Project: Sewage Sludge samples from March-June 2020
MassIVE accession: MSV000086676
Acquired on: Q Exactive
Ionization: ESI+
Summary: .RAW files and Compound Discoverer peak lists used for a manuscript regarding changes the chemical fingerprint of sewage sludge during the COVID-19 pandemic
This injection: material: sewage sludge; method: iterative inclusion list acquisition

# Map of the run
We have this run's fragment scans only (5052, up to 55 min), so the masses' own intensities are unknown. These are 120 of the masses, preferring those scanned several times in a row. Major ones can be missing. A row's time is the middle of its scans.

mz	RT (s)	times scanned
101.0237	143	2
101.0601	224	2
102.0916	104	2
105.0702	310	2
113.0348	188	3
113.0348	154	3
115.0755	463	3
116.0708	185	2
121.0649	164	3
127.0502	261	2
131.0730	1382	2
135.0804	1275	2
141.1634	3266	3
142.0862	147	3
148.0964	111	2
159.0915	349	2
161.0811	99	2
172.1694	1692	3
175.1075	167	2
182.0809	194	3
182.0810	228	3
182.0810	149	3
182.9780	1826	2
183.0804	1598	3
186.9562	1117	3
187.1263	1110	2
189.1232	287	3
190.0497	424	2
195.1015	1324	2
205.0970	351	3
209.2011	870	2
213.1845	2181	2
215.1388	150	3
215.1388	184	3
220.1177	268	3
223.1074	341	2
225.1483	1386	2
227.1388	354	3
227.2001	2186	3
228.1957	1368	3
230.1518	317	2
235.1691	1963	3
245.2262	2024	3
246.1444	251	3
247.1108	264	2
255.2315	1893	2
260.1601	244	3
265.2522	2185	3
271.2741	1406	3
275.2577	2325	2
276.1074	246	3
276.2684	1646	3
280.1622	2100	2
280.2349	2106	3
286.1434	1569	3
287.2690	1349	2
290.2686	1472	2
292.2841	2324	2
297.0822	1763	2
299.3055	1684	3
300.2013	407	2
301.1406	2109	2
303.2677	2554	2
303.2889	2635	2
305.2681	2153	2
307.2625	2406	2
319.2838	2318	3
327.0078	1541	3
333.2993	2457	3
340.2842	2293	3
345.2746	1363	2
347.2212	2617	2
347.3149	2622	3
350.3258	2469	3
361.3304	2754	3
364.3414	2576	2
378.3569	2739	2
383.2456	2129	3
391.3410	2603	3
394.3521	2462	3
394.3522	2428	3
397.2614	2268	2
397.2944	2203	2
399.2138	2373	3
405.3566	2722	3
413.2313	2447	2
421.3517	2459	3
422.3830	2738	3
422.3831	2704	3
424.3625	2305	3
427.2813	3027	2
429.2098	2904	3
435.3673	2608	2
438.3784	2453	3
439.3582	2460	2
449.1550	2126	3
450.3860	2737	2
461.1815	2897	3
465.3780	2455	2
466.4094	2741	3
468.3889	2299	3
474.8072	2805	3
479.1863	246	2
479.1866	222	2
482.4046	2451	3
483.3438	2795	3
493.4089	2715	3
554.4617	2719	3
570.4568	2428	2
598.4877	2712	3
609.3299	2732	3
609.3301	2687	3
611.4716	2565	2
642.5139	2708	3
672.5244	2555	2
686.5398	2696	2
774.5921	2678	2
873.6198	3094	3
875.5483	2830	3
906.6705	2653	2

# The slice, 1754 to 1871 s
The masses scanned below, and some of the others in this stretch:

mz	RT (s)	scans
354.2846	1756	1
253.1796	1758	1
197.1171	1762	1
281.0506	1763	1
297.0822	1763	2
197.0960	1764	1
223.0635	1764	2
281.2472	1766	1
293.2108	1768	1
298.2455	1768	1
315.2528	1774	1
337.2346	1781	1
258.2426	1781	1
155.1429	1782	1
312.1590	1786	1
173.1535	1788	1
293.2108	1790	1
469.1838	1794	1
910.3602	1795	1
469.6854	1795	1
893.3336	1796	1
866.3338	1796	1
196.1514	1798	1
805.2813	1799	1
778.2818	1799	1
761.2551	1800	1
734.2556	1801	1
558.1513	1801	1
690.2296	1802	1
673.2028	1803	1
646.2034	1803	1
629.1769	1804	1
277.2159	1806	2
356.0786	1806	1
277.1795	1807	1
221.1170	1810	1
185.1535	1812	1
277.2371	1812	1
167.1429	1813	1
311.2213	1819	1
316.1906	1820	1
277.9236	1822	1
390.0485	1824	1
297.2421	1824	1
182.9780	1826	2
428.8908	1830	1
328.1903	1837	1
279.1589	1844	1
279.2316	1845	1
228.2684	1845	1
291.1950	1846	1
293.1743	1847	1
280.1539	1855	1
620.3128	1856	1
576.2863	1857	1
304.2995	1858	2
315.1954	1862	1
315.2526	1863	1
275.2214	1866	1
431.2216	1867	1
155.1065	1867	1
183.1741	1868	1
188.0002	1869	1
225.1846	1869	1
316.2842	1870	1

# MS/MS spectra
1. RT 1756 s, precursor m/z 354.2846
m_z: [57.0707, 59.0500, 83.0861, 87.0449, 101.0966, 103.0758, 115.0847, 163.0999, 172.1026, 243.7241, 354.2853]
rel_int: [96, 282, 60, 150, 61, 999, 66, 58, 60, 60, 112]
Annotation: Likely formula C17H36O6 ([M+NH4]+, ion C17H40NO6+).
Structure candidates for C17H36O6 [M+NH4]+, most likely first: CCCCOCCOCCOCOCCOCCOCCCC, p=42% | something else, p=58%

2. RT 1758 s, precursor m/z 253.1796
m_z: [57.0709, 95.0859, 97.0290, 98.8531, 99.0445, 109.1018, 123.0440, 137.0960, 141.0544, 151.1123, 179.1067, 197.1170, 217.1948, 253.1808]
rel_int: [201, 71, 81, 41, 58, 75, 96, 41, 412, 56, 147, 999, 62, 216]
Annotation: Likely formula C15H24O3 ([M+H]+, ion C15H25O3+).
Structure candidates for C15H24O3 [M+H]+, most likely first: 5,7-ditert-butyl-8-oxabicyclo[3.2.1]octane-3,6-dione, CC(C)(C)C1C(=O)C2(C(C)(C)C)CC(=O)CC1O2, p=9% | CC(C)(C)CC(=O)C=CC=CC(=O)OC(C)(C)C (in silico), p=4% | something else, p=87%

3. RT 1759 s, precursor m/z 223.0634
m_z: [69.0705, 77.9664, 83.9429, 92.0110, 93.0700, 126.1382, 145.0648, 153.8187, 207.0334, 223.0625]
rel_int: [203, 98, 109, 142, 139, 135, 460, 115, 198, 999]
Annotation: Low-mass fragments fit 145.0648 C10H9O+, 93.0700 C7H9+, 69.0705 C5H9+.

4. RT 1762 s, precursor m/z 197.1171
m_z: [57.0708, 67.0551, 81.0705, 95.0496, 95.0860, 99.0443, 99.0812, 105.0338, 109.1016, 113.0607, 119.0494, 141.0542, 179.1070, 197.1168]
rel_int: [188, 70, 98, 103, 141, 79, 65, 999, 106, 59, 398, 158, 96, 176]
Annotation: Ion formula C11H17O3+; adduct and structure open.

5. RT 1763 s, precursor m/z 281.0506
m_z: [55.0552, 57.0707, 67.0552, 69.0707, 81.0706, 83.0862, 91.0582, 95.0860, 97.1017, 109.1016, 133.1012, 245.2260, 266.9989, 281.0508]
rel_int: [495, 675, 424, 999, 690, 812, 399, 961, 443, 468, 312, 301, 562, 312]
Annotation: Not annotated.

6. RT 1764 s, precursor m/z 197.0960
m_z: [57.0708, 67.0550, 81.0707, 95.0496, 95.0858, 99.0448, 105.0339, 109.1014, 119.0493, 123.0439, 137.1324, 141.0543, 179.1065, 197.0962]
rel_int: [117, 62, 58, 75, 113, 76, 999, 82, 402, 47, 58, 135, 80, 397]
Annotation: Likely formula C14H12O ([M+H]+, ion C14H13O+).

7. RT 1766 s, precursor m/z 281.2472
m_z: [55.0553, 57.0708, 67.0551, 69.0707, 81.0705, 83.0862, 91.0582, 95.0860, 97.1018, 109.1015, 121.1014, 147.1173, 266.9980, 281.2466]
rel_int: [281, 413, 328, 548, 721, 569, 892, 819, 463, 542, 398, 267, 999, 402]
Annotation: Ion formula C18H33O2+; adduct and structure open.

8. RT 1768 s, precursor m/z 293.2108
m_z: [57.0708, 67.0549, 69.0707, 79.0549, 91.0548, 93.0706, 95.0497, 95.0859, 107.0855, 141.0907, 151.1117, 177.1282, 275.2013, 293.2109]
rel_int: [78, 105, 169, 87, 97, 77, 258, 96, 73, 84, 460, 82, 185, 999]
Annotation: Ion formula C18H29O3+; adduct and structure open.

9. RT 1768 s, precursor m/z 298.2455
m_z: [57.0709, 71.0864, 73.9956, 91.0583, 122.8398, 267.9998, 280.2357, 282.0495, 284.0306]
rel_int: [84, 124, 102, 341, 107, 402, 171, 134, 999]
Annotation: Ion formula probably C18H33O3+. The selected precursor is its M+1 isotope peak.

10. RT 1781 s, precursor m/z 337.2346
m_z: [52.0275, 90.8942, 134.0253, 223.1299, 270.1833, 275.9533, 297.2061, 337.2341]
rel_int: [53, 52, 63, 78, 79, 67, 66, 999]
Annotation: Ion formula probably C18H34NaO4+.

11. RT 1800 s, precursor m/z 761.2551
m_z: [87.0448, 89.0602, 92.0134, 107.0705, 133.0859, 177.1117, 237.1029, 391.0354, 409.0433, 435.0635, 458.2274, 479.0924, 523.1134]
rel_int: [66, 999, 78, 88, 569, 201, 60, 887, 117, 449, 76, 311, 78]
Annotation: Low-mass fragments fit 133.0859 C6H13O3+, 107.0705 C4H11O3+, 89.0602 C4H9O2+, 87.0448 C4H7O2+.

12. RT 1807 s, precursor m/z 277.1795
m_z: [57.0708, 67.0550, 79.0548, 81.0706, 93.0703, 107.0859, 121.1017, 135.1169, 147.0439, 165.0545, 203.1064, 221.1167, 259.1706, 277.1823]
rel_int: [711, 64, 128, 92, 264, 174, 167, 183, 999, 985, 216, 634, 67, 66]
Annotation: Tentatively 3,5-Di-tert-butyl-4-hydroxycinnamic acid, (E)-, CC(C)(C)c1cc(C=CC(=O)O)cc(C(C)(C)C)c1O (C17H24O3, [M+H]+).
Structure candidates for C17H24O3 [M+H]+, most likely first: 3,5-Di-tert-butyl-4-hydroxycinnamic acid, (E)-, CC(C)(C)c1cc(C=CC(=O)O)cc(C(C)(C)C)c1O, p=63% | 3-(3,5-ditert-butyl-2-hydroxyphenyl)prop-2-enoic acid, CC(C)(C)c1cc(C=CC(=O)O)c(O)c(C(C)(C)C)c1, p=4% | 6,8-ditert-butyl-2-hydroxy-2,3-dihydrochromen-4-one, CC(C)(C)c1cc2c(c(C(C)(C)C)c1)OC(O)CC2=O, p=3% | something else, p=30%

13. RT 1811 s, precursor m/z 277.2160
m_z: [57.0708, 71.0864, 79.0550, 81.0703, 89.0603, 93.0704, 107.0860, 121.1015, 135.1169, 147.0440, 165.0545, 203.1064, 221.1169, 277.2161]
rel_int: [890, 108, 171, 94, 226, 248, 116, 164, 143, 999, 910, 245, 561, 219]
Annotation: Ion formula C18H29O2+; adduct and structure open.

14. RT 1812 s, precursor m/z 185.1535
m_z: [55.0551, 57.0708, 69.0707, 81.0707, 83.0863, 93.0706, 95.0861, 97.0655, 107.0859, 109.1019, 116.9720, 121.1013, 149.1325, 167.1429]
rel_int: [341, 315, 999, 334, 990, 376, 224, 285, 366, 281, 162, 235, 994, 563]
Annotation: [M+H]+ of C11H20O2; probably delta-Undecalactone, CCCCCCC1CCCC(=O)O1 or a near isomer.
Structure candidates, most likely first: delta-Undecalactone, CCCCCCC1CCCC(=O)O1 as [M+H]+, p=31% | 11-hydroxyundecanoic acid, O=C(O)CCCCCCCCCCO as [M+H-H2O]+, p=6% | CCCCCCC1(C)CCC(=O)O1 as [M+H]+, p=4% | something else, p=59%

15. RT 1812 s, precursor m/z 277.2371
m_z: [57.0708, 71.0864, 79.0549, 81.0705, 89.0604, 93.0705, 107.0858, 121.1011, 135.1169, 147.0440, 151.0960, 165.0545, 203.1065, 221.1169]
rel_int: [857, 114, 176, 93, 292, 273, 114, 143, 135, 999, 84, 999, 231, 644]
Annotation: Likely formula C15H32O4 ([M+H]+, ion C15H33O4+).

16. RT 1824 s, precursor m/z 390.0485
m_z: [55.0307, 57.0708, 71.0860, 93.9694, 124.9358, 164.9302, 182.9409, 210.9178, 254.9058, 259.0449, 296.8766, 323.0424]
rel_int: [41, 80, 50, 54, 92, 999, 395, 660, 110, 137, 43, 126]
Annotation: Reads as inorganic or metal-containing ion.

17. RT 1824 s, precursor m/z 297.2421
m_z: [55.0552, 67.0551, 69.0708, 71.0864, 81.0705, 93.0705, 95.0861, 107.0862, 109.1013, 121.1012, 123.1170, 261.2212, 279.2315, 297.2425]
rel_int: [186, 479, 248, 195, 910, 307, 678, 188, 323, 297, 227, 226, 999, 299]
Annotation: Ion formula C18H33O3+; adduct and structure open.

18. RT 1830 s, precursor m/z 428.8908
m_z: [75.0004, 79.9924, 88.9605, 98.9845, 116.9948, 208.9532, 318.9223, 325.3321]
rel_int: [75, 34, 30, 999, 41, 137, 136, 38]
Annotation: [M+H]+ of C9H15Cl6O4P, probably Tris(1,3-dichloro-2-propyl) phosphate, O=P(OC(CCl)CCl)(OC(CCl)CCl)OC(CCl)CCl.
Structure candidates for C9H15Cl6O4P [M+H]+, most likely first: Tris(1,3-dichloro-2-propyl) phosphate, O=P(OC(CCl)CCl)(OC(CCl)CCl)OC(CCl)CCl, p=78% | something else, p=22%

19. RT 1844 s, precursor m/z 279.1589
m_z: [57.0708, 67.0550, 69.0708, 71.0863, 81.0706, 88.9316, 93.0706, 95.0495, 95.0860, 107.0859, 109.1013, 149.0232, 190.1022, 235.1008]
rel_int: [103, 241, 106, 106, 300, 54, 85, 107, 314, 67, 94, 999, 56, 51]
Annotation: Tentatively Dibutyl phthalate, CCCCOC(=O)c1ccccc1C(=O)OCCCC or a related isomer (C16H22O4, [M+H]+).

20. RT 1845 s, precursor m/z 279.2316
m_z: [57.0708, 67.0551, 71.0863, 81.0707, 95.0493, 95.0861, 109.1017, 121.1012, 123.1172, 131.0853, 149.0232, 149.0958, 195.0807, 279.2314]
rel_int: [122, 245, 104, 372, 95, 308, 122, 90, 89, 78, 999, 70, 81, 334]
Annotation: Ion formula C18H31O2+; adduct and structure open. Likely class: Fatty Acyls.

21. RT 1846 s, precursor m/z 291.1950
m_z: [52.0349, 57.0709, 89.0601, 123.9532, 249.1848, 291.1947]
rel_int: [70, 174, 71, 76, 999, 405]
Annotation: Likely formula C18H26O3 ([M+H]+, ion C18H27O3+).

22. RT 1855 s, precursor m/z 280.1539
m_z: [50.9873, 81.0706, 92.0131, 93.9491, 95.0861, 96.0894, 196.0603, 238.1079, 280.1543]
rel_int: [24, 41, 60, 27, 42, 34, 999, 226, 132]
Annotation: Ion formula probably C15H22NO4+.

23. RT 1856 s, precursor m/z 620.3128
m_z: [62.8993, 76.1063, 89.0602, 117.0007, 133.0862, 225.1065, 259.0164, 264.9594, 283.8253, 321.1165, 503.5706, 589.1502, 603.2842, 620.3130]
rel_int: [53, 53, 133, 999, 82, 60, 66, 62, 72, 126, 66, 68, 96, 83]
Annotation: Low-mass fragments fit 133.0862 C6H13O3+, 89.0602 C4H9O2+.

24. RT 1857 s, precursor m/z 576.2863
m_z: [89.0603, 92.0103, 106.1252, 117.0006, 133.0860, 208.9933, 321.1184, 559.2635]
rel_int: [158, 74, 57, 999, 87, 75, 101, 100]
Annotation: Formula candidates: C31H43N3NaO4S+, score 0.51. The first would be C31H43N3O4S as [M+Na]+. Low-mass fragments fit 133.0860 C6H13O3+, 89.0603 C4H9O2+.

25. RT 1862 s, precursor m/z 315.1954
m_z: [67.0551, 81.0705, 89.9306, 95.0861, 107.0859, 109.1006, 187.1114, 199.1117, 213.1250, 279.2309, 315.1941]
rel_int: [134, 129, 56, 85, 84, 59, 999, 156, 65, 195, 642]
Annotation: Low-mass fragments fit 107.0859 C8H11+, 95.0861 C7H11+, 81.0705 C6H9+.

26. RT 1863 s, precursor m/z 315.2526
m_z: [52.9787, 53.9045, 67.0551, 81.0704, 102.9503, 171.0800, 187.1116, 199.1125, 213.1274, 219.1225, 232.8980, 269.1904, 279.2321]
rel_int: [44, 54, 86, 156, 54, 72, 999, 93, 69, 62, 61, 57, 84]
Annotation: Ion formula probably C18H35O4+. The call may need more than this one scan. Much of the strong signal is not assigned to this ion.

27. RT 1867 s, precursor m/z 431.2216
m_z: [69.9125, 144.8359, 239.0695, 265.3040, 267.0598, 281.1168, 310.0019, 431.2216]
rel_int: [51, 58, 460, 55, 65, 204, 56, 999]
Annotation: Ion formula probably C28H31O4+. This scan alone may not settle the call.

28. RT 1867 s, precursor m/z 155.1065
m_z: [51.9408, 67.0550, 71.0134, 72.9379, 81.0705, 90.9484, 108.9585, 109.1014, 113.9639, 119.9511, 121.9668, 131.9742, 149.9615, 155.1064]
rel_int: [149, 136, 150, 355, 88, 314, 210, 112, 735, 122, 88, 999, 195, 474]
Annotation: Ion formula probably C9H15O2+. Much of the strong signal is not assigned to this ion.

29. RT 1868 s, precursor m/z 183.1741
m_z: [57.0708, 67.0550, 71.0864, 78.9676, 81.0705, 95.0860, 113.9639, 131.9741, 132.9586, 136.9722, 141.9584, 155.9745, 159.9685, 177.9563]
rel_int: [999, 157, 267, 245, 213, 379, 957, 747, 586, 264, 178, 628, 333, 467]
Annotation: Tentatively Dodecanoic acid, CCCCCCCCCCCC(=O)O or a related isomer (C12H24O2, [M+H-H2O]+). Much of the strong signal is not assigned to this ion.

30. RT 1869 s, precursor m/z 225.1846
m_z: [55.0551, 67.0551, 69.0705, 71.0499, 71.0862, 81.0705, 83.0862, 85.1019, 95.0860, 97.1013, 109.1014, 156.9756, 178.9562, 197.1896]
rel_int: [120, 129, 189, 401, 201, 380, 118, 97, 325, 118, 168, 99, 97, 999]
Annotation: Ion formula C14H25O2+; adduct and structure open. Likely class: Fatty Acyls.

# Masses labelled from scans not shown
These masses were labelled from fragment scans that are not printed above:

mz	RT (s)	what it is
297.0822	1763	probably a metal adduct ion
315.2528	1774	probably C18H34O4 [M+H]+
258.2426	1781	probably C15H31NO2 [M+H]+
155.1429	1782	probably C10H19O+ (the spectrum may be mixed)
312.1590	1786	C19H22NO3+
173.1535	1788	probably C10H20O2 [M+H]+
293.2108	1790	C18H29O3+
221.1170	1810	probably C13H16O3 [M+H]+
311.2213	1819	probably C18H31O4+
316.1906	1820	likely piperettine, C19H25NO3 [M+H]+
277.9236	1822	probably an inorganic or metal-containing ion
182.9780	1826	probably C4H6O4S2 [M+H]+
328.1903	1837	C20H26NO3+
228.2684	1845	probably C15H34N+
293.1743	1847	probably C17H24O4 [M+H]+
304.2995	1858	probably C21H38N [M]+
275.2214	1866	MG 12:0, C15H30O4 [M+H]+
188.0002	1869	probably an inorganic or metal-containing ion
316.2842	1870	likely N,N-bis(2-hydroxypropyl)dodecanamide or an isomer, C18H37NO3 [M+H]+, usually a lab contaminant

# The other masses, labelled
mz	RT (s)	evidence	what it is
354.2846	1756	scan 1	probably C17H36O6 [M+NH4]+
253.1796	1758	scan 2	probably C15H24O3 [M+H]+
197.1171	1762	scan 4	C11H17O3+
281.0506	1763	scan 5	not assigned
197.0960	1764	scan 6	probably C14H12O [M+H]+
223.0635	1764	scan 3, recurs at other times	not assigned (perhaps background, or a peak's tail)
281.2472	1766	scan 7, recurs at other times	C18H33O2+ (perhaps background, or a peak's tail)
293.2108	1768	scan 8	C18H29O3+
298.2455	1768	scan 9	perhaps an isotope peak of C18H33O3+
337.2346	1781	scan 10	tentatively C18H34NaO4+
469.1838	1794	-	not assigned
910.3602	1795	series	likely an ethoxylated polymer, one of a series with steps of C2H4O
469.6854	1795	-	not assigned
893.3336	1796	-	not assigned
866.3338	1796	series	likely an ethoxylated polymer, one of a series with steps of C2H4O
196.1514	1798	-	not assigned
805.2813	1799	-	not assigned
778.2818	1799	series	likely an ethoxylated polymer, one of a series with steps of C2H4O
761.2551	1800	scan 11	not assigned
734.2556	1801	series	likely an ethoxylated polymer, one of a series with steps of C2H4O
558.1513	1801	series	likely an ethoxylated polymer, one of a series with steps of C2H4O
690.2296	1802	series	likely an ethoxylated polymer, one of a series with steps of C2H4O
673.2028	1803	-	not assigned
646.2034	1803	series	likely an ethoxylated polymer, one of a series with steps of C2H4O
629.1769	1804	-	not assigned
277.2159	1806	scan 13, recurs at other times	probably C18H29O2+ (perhaps background, or a peak's tail)
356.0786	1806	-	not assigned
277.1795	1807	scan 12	tentatively 3,5-Di-tert-butyl-4-hydroxycinnamic acid, (E)-, C17H24O3 [M+H]+, usually a lab contaminant
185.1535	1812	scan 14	likely delta-Undecalactone or an isomer, C11H20O2 [M+H]+
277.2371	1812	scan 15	probably C15H32O4 [M+H]+
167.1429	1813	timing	probably [M+H-H2O]+ of the molecule that gives 185.1535 (likely delta-Undecalactone or an isomer)
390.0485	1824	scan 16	probably an inorganic or metal-containing ion
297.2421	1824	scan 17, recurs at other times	C18H33O3+ (perhaps background, or a peak's tail)
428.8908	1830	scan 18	likely Tris(1,3-dichloro-2-propyl) phosphate, C9H15Cl6O4P [M+H]+, usually a lab contaminant
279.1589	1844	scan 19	tentatively Dibutyl phthalate or an isomer, C16H22O4 [M+H]+, usually a lab contaminant
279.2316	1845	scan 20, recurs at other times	C18H31O2+ (perhaps background, or a peak's tail)
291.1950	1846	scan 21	probably C18H26O3 [M+H]+
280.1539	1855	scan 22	tentatively C15H22NO4+
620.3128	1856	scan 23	not assigned
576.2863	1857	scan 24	not assigned
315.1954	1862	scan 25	not assigned
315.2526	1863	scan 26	tentatively C18H35O4+ (the spectrum may be mixed)
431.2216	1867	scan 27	tentatively C28H31O4+
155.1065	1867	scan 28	tentatively C9H15O2+ (the spectrum may be mixed)
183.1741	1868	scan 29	tentatively Dodecanoic acid or an isomer, C12H24O2 [M+H-H2O]+ (the spectrum may be mixed)
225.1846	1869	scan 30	C14H25O2+

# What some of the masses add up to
- At 1812 s, 2 masses probably come from one molecule, likely delta-Undecalactone or an isomer (C11H20O2): 185.1535 [M+H]+ and 167.1429 [M+H-H2O]+.